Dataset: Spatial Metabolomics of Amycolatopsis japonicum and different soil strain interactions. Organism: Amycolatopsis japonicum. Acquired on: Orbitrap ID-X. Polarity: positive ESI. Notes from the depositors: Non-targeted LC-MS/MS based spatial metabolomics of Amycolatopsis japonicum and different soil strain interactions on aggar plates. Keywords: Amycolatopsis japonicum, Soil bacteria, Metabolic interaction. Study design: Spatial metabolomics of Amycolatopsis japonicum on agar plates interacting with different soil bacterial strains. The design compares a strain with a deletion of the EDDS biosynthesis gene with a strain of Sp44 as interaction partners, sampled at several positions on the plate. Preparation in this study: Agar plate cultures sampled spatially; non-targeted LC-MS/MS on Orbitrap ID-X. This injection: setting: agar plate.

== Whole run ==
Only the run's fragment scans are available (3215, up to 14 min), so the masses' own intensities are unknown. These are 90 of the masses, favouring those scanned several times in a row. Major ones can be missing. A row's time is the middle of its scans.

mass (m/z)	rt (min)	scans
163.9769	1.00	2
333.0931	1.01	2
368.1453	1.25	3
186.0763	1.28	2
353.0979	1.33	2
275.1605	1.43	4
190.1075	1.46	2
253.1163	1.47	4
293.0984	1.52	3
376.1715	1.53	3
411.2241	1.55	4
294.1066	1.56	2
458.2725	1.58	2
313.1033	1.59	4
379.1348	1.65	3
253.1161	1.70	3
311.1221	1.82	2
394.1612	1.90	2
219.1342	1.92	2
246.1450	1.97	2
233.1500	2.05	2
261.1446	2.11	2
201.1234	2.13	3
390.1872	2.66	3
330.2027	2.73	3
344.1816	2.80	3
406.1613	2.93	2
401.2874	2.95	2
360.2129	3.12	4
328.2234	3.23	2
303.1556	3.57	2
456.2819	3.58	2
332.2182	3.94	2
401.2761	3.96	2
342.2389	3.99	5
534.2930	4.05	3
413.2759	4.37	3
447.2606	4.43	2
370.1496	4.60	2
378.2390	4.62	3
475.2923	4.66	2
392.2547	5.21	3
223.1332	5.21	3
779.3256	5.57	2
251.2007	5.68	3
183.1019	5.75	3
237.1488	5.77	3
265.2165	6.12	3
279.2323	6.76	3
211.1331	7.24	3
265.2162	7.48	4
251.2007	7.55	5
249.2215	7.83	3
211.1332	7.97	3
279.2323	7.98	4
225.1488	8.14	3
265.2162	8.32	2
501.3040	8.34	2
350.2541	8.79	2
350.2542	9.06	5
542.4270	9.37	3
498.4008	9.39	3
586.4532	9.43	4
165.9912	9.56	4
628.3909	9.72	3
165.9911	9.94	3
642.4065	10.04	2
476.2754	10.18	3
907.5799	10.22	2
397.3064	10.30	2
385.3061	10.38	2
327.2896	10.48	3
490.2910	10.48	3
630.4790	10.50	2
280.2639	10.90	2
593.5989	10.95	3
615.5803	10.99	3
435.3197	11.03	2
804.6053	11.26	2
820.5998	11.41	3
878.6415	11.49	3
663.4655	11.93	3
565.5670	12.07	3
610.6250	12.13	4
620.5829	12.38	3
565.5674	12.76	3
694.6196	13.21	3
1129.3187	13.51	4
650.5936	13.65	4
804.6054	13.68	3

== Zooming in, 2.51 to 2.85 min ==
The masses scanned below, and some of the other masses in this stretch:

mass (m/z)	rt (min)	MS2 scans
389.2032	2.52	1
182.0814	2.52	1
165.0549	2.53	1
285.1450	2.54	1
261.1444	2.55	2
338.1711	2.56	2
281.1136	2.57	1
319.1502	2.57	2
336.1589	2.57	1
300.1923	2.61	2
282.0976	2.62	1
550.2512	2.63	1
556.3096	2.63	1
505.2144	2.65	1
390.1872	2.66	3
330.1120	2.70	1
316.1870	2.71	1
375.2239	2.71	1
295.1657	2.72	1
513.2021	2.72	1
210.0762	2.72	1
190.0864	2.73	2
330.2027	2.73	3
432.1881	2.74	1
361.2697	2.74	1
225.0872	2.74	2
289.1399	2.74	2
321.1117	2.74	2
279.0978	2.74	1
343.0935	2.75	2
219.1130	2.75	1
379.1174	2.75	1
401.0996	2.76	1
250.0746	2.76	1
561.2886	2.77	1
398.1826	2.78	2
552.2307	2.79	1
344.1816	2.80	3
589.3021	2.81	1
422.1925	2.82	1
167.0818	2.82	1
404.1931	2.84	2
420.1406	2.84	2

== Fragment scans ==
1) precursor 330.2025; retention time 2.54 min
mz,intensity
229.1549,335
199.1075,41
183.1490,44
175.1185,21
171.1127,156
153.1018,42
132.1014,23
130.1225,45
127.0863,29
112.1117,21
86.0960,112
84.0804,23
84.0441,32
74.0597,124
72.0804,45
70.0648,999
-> C15H28N3O5+; most likely C15H27N3O5 as [M+H]+. No structure assigned.
Candidates for C15H27N3O5 [M+H]+, with the chance of each: Thr-Pro-Ile, CCC(C)C(NC(=O)C1CCCN1C(=O)C(N)C(C)O)C(=O)O: 50% | Thr-Pro-Leu, CC(C)CC(NC(=O)C1CCCN1C(=O)C(N)C(C)O)C(=O)O: 9% | none of these: 41%
Peaks: 70.0648 C4H8N+ | 72.0804 C4H10N+ | 74.0597 C3H8NO+ | 86.0960 C5H12N+ | 130.1225 C7H16NO+ | 153.1018 C8H13N2O+ loss of C7H15NO4 | 171.1127 C8H15N2O2+ loss of C7H13NO3 | 183.1490 C10H19N2O+ loss of C5H9NO4 | 199.1075 C9H15N2O3+ loss of C6H13NO2 | 229.1549 C11H21N2O3+ loss of C4H7NO2

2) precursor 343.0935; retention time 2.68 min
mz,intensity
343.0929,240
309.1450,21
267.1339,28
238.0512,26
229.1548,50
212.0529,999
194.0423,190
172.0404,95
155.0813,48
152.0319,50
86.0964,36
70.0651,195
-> C12H20N2NaO6S+; most likely C12H20N2O6S as [M+Na]+. No structure assigned. Likely class: Carboxylic acids and derivatives.
Candidates for C12H20N2O6S [M+Na]+, with the chance of each: CSCCC(NC(=O)CCC(NC(C)=O)C(=O)O)C(=O)O (in silico): 20% | CSCCC(NC(=O)C(CCC(=O)O)NC(C)=O)C(=O)O (in silico): 3% | none of these: 77%
Peaks: 70.0651 C4H8N+ | 152.0319 C5H7NNaO3+ loss of C7H13NO3S | 155.0813 C7H11N2O2+ loss of C5H9NaO4S | 172.0404 C5H11NNaO2S+ loss of C7H9NO4 | 194.0423 C7H9NNaO4+ loss of C5H11NO2S | 212.0529 C7H11NNaO5+ loss of C5H9NOS | 343.0929 C12H20N2NaO6S+ precursor

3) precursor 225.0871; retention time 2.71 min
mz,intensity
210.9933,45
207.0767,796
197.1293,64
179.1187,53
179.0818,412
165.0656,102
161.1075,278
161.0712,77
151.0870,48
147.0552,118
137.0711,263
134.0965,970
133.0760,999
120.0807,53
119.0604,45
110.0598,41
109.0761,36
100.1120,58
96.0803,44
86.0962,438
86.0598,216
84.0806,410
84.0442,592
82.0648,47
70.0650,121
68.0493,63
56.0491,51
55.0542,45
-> The ion is C10H13N2O4+.
Peaks: 55.0542 C4H7+ loss of C6H6N2O4 | 56.0491 C3H6N+ loss of C7H7NO4 | 68.0493 C4H6N+ loss of C6H7NO4 | 70.0650 C4H8N+ loss of C6H5NO4 | 82.0648 C5H8N+ loss of C5H5NO4 | 84.0442 C4H6NO+ loss of C6H7NO3 | 84.0806 C5H10N+ loss of C5H3NO4 | 86.0598 C4H8NO+ loss of C6H5NO3 | 96.0803 C6H10N+ loss of C4H3NO4 | 110.0598 C6H8NO+ loss of C4H5NO3 | 119.0604 C7H7N2+ loss of C3H6O4 | 120.0807 C8H10N+ loss of C2H3NO4 | 133.0760 C8H9N2+ loss of C2H4O4 | 134.0965 C9H12N+ loss of CHNO4 | 137.0711 C7H9N2O+ loss of C3H4O3 | 147.0552 C8H7N2O+ loss of C2H6O3 | 151.0870 C8H11N2O+ loss of C2H2O3 | 161.0712 C9H9N2O+ loss of CH2O2 + H2O | 165.0656 C8H9N2O2+ loss of C2H4O2 | 179.0818 C9H11N2O2+ loss of CH2O2 | 207.0767 C10H11N2O3+ loss of H2O

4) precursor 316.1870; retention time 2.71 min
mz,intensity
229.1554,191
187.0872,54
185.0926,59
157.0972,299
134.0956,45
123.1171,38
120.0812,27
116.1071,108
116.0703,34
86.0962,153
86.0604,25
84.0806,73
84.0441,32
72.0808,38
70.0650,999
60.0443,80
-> [M+H]+ of C14H25N3O5; a weak lead is Ser-Pro-Ile, CCC(C)C(NC(=O)C1CCCN1C(=O)C(N)CO)C(=O)O or something close to it.
Peaks: 60.0443 C2H6NO+ | 70.0650 C4H8N+ | 84.0806 C5H10N+ | 86.0962 C5H12N+ | 116.1071 C6H14NO+ | 134.0956 C9H12N+ loss of C5H14N2O5 | 157.0972 C7H13N2O2+ loss of C7H13NO3 | 185.0926 C8H13N2O3+ loss of C6H13NO2 | 187.0872 C11H11N2O+ | 229.1554 C11H21N2O3+ loss of C3H5NO2

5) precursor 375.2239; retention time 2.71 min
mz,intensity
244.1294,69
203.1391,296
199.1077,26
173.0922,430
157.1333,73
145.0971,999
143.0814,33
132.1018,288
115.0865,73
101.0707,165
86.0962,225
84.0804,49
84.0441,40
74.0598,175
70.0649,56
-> C16H31N4O6+; most likely C16H30N4O6 as [M+H]+. No structure assigned. Likely class: Polypeptides.
Candidates for C16H30N4O6 [M+H]+, with the chance of each: CC(C)CC(NC(=O)C(C)NC(=O)C(C)NC(=O)C(N)C(C)O)C(=O)O (in silico): 7% | CCC(C)C(NC(=O)C(C)NC(=O)C(C)NC(=O)C(N)C(C)O)C(=O)O (in silico): 4% | CC(C)CC(NC(=O)C(C)NC(=O)C(N)C(C)O)C(=O)NC(C)C(=O)O: 3% | none of these: 86%
Peaks: 70.0649 C4H8N+ | 74.0598 C3H8NO+ | 84.0804 C5H10N+ | 86.0962 C5H12N+ | 101.0707 C4H9N2O+ | 115.0865 C5H11N2O+ | 132.1018 C6H14NO2+ | 145.0971 C6H13N2O2+ | 157.1333 C8H17N2O+ | 173.0922 C7H13N2O3+ | 203.1391 C9H19N2O3+ loss of C7H12N2O3 | 244.1294 C10H18N3O4+ loss of C6H13NO2

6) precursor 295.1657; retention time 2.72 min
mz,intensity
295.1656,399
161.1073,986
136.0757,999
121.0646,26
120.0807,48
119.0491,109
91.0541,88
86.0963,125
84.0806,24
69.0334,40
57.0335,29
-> C15H23N2O4+; most likely C15H22N2O4 as [M+H]+. No structure assigned.
Candidates for C15H22N2O4 [M+H]+, with the chance of each: Cc1cc2nc(C)n(CC(O)C(O)C(O)CO)c2cc1C (in silico): 16% | none of these: 84%
Peaks: 69.0334 C4H5O+ | 86.0963 C5H12N+ | 91.0541 C7H7+ | 119.0491 C8H7O+ loss of C7H16N2O3 | 120.0807 C8H10N+ loss of C7H13NO4 | 136.0757 C8H10NO+ loss of C7H13NO3 | 161.1073 C10H13N2+ loss of C5H10O4 | 295.1656 C15H23N2O4+ precursor

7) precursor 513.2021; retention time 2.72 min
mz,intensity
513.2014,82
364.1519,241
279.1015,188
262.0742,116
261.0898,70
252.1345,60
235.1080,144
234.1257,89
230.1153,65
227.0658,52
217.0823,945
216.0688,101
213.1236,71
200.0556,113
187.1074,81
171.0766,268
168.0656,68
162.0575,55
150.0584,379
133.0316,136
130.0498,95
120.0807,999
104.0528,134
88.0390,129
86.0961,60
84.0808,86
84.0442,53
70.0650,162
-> C22H33N4O8S+; most likely C22H32N4O8S as [M+H]+. No structure assigned. Likely class: Carboxylic acids and derivatives.
Candidates for C22H32N4O8S [M+H]+, with the chance of each: CSCCC(NC(=O)CCC(NCC(NC(=O)C(N)Cc1ccccc1)C(=O)O)C(=O)O)C(=O)O (in silico): 9% | CSCCC(NC(=O)CCC(NC(=O)C(CO)NC(=O)C(N)Cc1ccccc1)C(=O)O)C(=O)O (in silico): 3% | none of these: 88%
Peaks: 70.0650 C4H8N+ | 84.0442 C4H6NO+ | 84.0808 C5H10N+ | 86.0961 C5H12N+ | 88.0390 C3H6NO2+ | 104.0528 C4H10NS+ | 120.0807 C8H10N+ | 130.0498 C5H8NO3+ | 133.0316 C5H9O2S+ | 150.0584 C5H12NO2S+ | 162.0575 C6H12NO2S+ | 168.0656 C8H10NO3+ | 171.0766 C7H11N2O3+ | 187.1074 C8H15N2O3+ | 200.0556 C8H10NO5+ | 213.1236 C10H17N2O3+ | 216.0688 C9H14NO3S+ | 217.0823 C8H13N2O5+ | 227.0658 C9H11N2O5+ | 235.1080 C12H15N2O3+ | 252.1345 C12H18N3O3+ | 262.0742 C10H16NO5S+ | 513.2014 C22H33N4O8S+ precursor

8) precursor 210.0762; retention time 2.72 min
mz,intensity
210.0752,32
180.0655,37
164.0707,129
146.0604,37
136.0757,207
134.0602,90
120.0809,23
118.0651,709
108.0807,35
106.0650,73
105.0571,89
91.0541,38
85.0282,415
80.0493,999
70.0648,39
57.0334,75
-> The ion is C10H12NO4+.
Peaks: 57.0334 C3H5O+ loss of C7H7NO3 | 80.0493 C5H6N+ loss of C5H6O4 | 85.0282 C4H5O2+ loss of C6H7NO2 | 106.0650 C7H8N+ loss of C3H4O4 | 118.0651 C8H8N+ loss of C2H4O4 | 134.0602 C8H8NO+ loss of C2H4O3 | 136.0757 C8H10NO+ loss of C2H2O3 | 164.0707 C9H10NO2+ loss of CH2O2 | 210.0752 C10H12NO4+ precursor

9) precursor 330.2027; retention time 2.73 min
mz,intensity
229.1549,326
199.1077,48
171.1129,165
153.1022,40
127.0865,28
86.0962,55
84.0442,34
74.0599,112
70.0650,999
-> C15H28N3O5+; most likely C15H27N3O5 as [M+H]+. No structure assigned.
Candidates for C15H27N3O5 [M+H]+, with the chance of each: Thr-Pro-Ile, CCC(C)C(NC(=O)C1CCCN1C(=O)C(N)C(C)O)C(=O)O: 50% | Thr-Pro-Leu, CC(C)CC(NC(=O)C1CCCN1C(=O)C(N)C(C)O)C(=O)O: 9% | none of these: 41%
Peaks: 70.0650 C4H8N+ | 74.0599 C3H8NO+ | 86.0962 C5H12N+ | 171.1129 C8H15N2O2+ loss of C7H13NO3 | 199.1077 C9H15N2O3+ loss of C6H13NO2 | 229.1549 C11H21N2O3+ loss of C4H7NO2

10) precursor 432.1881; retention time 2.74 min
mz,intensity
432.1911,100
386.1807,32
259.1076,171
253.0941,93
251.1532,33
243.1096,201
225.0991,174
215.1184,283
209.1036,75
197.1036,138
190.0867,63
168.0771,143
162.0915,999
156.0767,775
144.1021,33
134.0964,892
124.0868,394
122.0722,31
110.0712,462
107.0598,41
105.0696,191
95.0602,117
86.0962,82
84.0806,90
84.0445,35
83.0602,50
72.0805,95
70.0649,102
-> C20H26N5O6+; most likely C20H25N5O6 as [M+H]+. No structure assigned. Likely class: Carboxylic acids and derivatives.
Peaks: 70.0649 C4H8N+ | 72.0805 C4H10N+ | 83.0602 C4H7N2+ | 84.0806 C5H10N+ | 86.0962 C5H12N+ | 95.0602 C5H7N2+ | 105.0696 C8H9+ | 107.0598 C6H7N2+ | 110.0712 C5H8N3+ | 124.0868 C6H10N3+ | 134.0964 C9H12N+ | 156.0767 C6H10N3O2+ | 162.0915 C10H12NO+ | 168.0771 C7H10N3O2+ | 190.0867 C11H12NO2+ | 197.1036 C8H13N4O2+ | 209.1036 C9H13N4O2+ | 215.1184 C13H15N2O+ | 225.0991 C11H15NO4+• | 259.1076 C14H15N2O3+ loss of C6H11N3O3 | 432.1911 C20H26N5O6+ precursor

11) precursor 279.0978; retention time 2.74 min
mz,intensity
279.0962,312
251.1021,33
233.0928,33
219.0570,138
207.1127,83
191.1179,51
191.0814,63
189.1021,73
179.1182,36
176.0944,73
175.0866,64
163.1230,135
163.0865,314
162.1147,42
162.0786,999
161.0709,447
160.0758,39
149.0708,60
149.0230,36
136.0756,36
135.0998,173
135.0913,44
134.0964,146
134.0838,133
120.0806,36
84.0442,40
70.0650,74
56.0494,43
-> Best ion formula, uncertain: C13H15N2O5+.
Peaks: 56.0494 C3H6N+ | 70.0650 C4H8N+ | 84.0442 C4H6NO+ loss of C9H9NO4 | 134.0838 C8H10N2+• | 134.0964 C9H12N+ loss of C4H3NO5 | 135.0913 C8H11N2+ loss of C5H4O5 | 149.0708 C8H9N2O+ loss of C5H6O4 | 161.0709 C9H9N2O+ loss of C4H6O4 | 162.0786 C9H10N2O+• | 163.0865 C9H11N2O+ loss of C4H4O4 | 163.1230 C10H15N2+ loss of C3O5 | 175.0866 C10H11N2O+ loss of C3H4O4 | 189.1021 C11H13N2O+ loss of C2H2O4 | 191.0814 C10H11N2O2+ loss of C3H4O3 | 191.1179 C11H15N2O+ loss of C2O4 | 207.1127 C11H15N2O2+ loss of C2O3 | 279.0962 C13H15N2O5+ precursor

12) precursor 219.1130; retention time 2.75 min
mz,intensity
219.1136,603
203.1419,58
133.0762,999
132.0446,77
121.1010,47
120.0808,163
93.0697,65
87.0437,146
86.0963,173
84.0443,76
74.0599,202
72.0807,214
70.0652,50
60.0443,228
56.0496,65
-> The ion is C12H15N2O2+.
Peaks: 56.0496 C3H6N+ loss of C9H9NO2 | 60.0443 C2H6NO+ loss of C10H9NO | 70.0652 C4H8N+ loss of C8H7NO2 | 72.0807 C4H10N+ loss of C8H5NO2 | 74.0599 C3H8NO+ loss of C9H7NO | 84.0443 C4H6NO+ loss of C8H9NO | 87.0437 C4H7O2+ loss of C8H8N2 | 93.0697 C7H9+ loss of C5H6N2O2 | 120.0808 C8H10N+ loss of C4H5NO2 | 121.1010 C9H13+ loss of C3H2N2O2 | 132.0446 C8H6NO+ loss of C4H9NO | 133.0762 C8H9N2+ loss of C4H6O2 | 219.1136 C12H15N2O2+ precursor

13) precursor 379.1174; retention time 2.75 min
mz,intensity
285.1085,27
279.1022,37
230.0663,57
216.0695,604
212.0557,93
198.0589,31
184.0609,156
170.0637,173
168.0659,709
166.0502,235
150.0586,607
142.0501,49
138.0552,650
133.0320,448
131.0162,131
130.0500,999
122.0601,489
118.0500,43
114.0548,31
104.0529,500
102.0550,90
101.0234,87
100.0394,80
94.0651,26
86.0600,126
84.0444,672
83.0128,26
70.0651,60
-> C14H23N2O8S+; most likely C14H22N2O8S as [M+H]+. No structure assigned. Likely class: Carboxylic acids and derivatives.
Candidates for C14H22N2O8S [M+H]+, with the chance of each: CSCCC(NC(=O)CCC(NC(=O)CCC(=O)O)C(=O)O)C(=O)O (in silico): 21% | none of these: 79%
Peaks: 70.0651 C4H8N+ | 84.0444 C4H6NO+ | 86.0600 C4H8NO+ | 100.0394 C4H6NO2+ | 101.0234 C4H5O3+ | 102.0550 C4H8NO2+ | 104.0529 C4H10NS+ | 118.0500 C4H8NO3+ | 122.0601 C7H8NO+ | 130.0500 C5H8NO3+ | 131.0162 C5H7O2S+ | 133.0320 C5H9O2S+ | 138.0552 C7H8NO2+ | 142.0501 C6H8NO3+ | 150.0586 C5H12NO2S+ | 166.0502 C8H8NO3+ | 168.0659 C8H10NO3+ | 170.0637 C8H12NOS+ | 184.0609 C8H10NO4+ loss of C6H13NO4S | 212.0557 C9H10NO5+ loss of C5H13NO3S | 216.0695 C9H14NO3S+ loss of C5H9NO5 | 230.0663 C9H12NO6+ loss of C5H11NO2S

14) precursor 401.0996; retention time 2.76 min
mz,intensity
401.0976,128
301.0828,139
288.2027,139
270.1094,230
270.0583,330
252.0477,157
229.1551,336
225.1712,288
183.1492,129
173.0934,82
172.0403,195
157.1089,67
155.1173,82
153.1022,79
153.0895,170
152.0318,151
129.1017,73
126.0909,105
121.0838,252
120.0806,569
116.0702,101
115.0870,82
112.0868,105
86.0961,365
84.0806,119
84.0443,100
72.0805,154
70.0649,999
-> Comes out with scan 13, and the two masses fit one molecule, C14H22N2O8S, as [M+H]+ there and [M+Na]+ here. The ion is then C14H22N2NaO8S+.
Peaks: 70.0649 C4H8N+ | 72.0805 C4H10N+ | 84.0443 C4H6NO+ | 84.0806 C5H10N+ | 86.0961 C5H12N+ | 115.0870 C5H11N2O+ | 116.0702 C5H10NO2+ | 120.0806 C8H10N+ | 126.0909 C7H12NO+ | 129.1017 C6H13N2O+ | 152.0318 C5H7NNaO3+ | 153.0895 C7H14NaO2+ | 153.1022 C8H13N2O+ | 155.1173 C8H15N2O+ | 172.0403 C5H11NNaO2S+ | 173.0934 C10H14NaO+ | 183.1492 C10H19N2O+ | 229.1551 C11H21N2O3+ loss of C3HNaO5S | 252.0477 C9H11NNaO6+ loss of C5H11NO2S | 270.0583 C9H13NNaO7+ loss of C5H9NOS | 270.1094 C13H18O6+• | 301.0828 C10H18N2NaO5S+ loss of C4H4O3 | 401.0976 C14H22N2NaO8S+ precursor

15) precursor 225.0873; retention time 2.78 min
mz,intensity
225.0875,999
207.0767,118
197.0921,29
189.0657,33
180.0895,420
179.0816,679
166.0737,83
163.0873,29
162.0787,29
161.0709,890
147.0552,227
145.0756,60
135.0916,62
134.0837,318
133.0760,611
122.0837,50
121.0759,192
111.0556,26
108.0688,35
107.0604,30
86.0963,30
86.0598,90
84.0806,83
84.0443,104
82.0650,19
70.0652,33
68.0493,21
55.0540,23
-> C10H13N2O4+; most likely C10H12N2O4 as [M+H]+. No structure assigned.
Candidates for C10H12N2O4 [M+H]+, with the chance of each: 3-[5-(2-carboxyethyl)pyrazin-2-yl]propanoic acid, O=C(O)CCc1cnc(CCC(=O)O)cn1: 41% | none of these: 59%
Peaks: 84.0443 C4H6NO+ loss of C6H7NO3 | 84.0806 C5H10N+ loss of C5H3NO4 | 86.0598 C4H8NO+ loss of C6H5NO3 | 121.0759 C7H9N2+ loss of C3H4O4 | 133.0760 C8H9N2+ loss of C2H4O4 | 134.0837 C8H10N2+• | 135.0916 C8H11N2+ loss of C2H2O4 | 145.0756 C9H9N2+ loss of CH4O4 | 147.0552 C8H7N2O+ loss of C2H6O3 | 161.0709 C9H9N2O+ loss of CH2O2 + H2O | 179.0816 C9H11N2O2+ loss of CH2O2 | 180.0895 C9H12N2O2+• | 207.0767 C10H11N2O3+ loss of H2O | 225.0875 C10H13N2O4+ precursor

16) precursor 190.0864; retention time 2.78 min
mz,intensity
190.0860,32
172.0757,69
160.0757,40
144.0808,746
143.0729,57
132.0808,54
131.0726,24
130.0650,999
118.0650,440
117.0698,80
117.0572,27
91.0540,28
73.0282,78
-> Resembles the [M+H]+ spectrum of Indolelactic acid (O=C(O)C(O)Cc1c[nH]c2ccccc12, m/z 206.0812); the precursor differs by -O. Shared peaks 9, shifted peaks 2. Ion C11H12NO2+, neutral C11H11NO2. Reads as one oxygen fewer (a deoxy form). Treat the relationship as a lead only.
Peaks: 91.0540 C7H7+ loss of C4H5NO2 | 117.0698 C9H9+ loss of C2H3NO2 | 118.0650 C8H8N+ loss of C3H4O2 | 130.0650 C9H8N+ loss of C2H4O2 | 132.0808 C9H10N+ loss of C2H2O2 | 144.0808 C10H10N+ loss of CH2O2 | 160.0757 C10H10NO+ loss of CH2O | 172.0757 C11H10NO+ loss of H2O | 190.0860 C11H12NO2+ precursor

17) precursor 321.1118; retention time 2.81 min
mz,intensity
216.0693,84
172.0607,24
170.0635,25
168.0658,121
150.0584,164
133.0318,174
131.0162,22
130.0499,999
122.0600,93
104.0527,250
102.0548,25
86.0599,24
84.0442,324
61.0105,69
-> Comes out with scan 2, and together they fit one molecule, C12H20N2O6S, as [M+Na]+ there and [M+H]+ here. So this ion is probably C12H21N2O6S+.
Candidates for C12H20N2O6S [M+H]+, with the chance of each: CSCCC(NC(=O)CCC(NC(C)=O)C(=O)O)C(=O)O (in silico): 22% | none of these: 78%
Peaks: 61.0105 C2H5S+ | 84.0442 C4H6NO+ | 104.0527 C4H10NS+ | 122.0600 C7H8NO+ loss of C5H13NO5S | 130.0499 C5H8NO3+ loss of C7H13NO3S | 133.0318 C5H9O2S+ loss of C7H12N2O4 | 150.0584 C5H12NO2S+ loss of C7H9NO4 | 168.0658 C8H10NO3+ loss of C4H11NO3S | 216.0693 C9H14NO3S+ loss of C3H7NO3

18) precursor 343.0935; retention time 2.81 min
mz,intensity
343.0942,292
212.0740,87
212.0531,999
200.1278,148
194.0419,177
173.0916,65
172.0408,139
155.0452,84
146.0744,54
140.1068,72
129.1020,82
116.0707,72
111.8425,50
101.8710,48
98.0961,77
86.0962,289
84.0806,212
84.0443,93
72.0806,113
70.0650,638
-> C12H20N2NaO6S+; most likely C12H20N2O6S as [M+Na]+. No structure assigned. Likely class: Carboxylic acids and derivatives.
Candidates for C12H20N2O6S [M+Na]+, with the chance of each: CSCCC(NC(=O)CCC(NC(C)=O)C(=O)O)C(=O)O (in silico): 20% | CSCCC(NC(=O)C(CCC(=O)O)NC(C)=O)C(=O)O (in silico): 3% | none of these: 77%
Peaks: 70.0650 C4H8N+ | 72.0806 C4H10N+ | 84.0443 C4H6NO+ | 84.0806 C5H10N+ | 86.0962 C5H12N+ | 98.0961 C6H12N+ | 116.0707 C5H10NO2+ | 129.1020 C6H13N2O+ | 140.1068 C8H14NO+ | 155.0452 C6H7N2O3+ loss of C6H13NaO3S | 172.0408 C5H11NNaO2S+ loss of C7H9NO4 | 173.0916 C7H13N2O3+ loss of C5H7NaO3S | 194.0419 C7H9NNaO4+ loss of C5H11NO2S | 200.1278 C10H18NO3+ loss of C2H2NNaO3S | 212.0531 C7H11NNaO5+ loss of C5H9NOS | 212.0740 C10H14NO2S+ loss of C2H6NNaO4 | 343.0942 C12H20N2NaO6S+ precursor

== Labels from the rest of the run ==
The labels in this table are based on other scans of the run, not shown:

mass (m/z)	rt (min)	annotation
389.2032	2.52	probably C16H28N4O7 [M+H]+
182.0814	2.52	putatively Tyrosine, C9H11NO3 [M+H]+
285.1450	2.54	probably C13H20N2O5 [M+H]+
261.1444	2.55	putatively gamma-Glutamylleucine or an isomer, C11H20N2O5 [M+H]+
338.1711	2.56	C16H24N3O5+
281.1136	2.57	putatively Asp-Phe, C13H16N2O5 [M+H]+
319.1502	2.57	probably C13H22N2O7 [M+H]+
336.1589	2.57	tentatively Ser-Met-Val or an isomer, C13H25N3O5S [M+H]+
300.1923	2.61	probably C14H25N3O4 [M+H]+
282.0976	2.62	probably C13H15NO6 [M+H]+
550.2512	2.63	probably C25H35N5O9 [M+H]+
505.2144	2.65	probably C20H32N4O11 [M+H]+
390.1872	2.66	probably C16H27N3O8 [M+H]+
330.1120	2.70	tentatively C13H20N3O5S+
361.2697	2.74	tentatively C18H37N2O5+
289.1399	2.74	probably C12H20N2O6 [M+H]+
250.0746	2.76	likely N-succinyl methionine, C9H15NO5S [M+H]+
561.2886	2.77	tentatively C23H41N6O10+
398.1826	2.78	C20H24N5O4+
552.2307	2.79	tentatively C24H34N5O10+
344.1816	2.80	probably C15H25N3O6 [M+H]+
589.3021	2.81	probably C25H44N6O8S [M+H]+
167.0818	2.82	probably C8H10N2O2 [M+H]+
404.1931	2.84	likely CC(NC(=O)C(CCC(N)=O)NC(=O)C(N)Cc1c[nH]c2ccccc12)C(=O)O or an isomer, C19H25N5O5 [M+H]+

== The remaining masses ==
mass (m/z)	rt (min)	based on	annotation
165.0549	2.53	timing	probably [M+H-NH3]+ of the molecule that gives 182.0814 (putatively Tyrosine)
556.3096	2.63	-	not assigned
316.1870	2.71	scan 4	tentatively Ser-Pro-Ile or an isomer, C14H25N3O5 [M+H]+
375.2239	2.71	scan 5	probably C16H30N4O6 [M+H]+
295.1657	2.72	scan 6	probably C15H22N2O4 [M+H]+
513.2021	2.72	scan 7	probably C22H32N4O8S [M+H]+
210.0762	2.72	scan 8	C10H12NO4+
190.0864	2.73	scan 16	probably C11H11NO2 [M+H]+
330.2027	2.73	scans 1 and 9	probably C15H27N3O5 [M+H]+
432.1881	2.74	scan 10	probably C20H25N5O6 [M+H]+
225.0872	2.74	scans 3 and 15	probably C10H12N2O4 [M+H]+
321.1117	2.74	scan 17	probably C12H20N2O6S [M+H]+
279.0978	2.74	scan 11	tentatively C13H15N2O5+
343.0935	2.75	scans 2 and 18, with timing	probably [M+Na]+ of the molecule that gives 321.1117 (C12H20N2O6S)
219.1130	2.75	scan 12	C12H15N2O2+
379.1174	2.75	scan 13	probably C14H22N2O8S [M+H]+
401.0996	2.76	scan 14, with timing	probably [M+Na]+ of the molecule that gives 379.1174 (C14H22N2O8S)
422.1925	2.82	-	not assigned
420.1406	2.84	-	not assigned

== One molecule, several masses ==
- At 2.52 min, 2 masses probably come from one molecule, putatively Tyrosine (C9H11NO3): 182.0814 [M+H]+ and 165.0549 [M+H-NH3]+.
- At 2.74 min, 2 masses probably come from one molecule, C12H20N2O6S: 321.1117 [M+H]+ and 343.0935 [M+Na]+.
- At 2.75 min, 2 masses probably come from one molecule, C14H22N2O8S: 379.1174 [M+H]+ and 401.0996 [M+Na]+.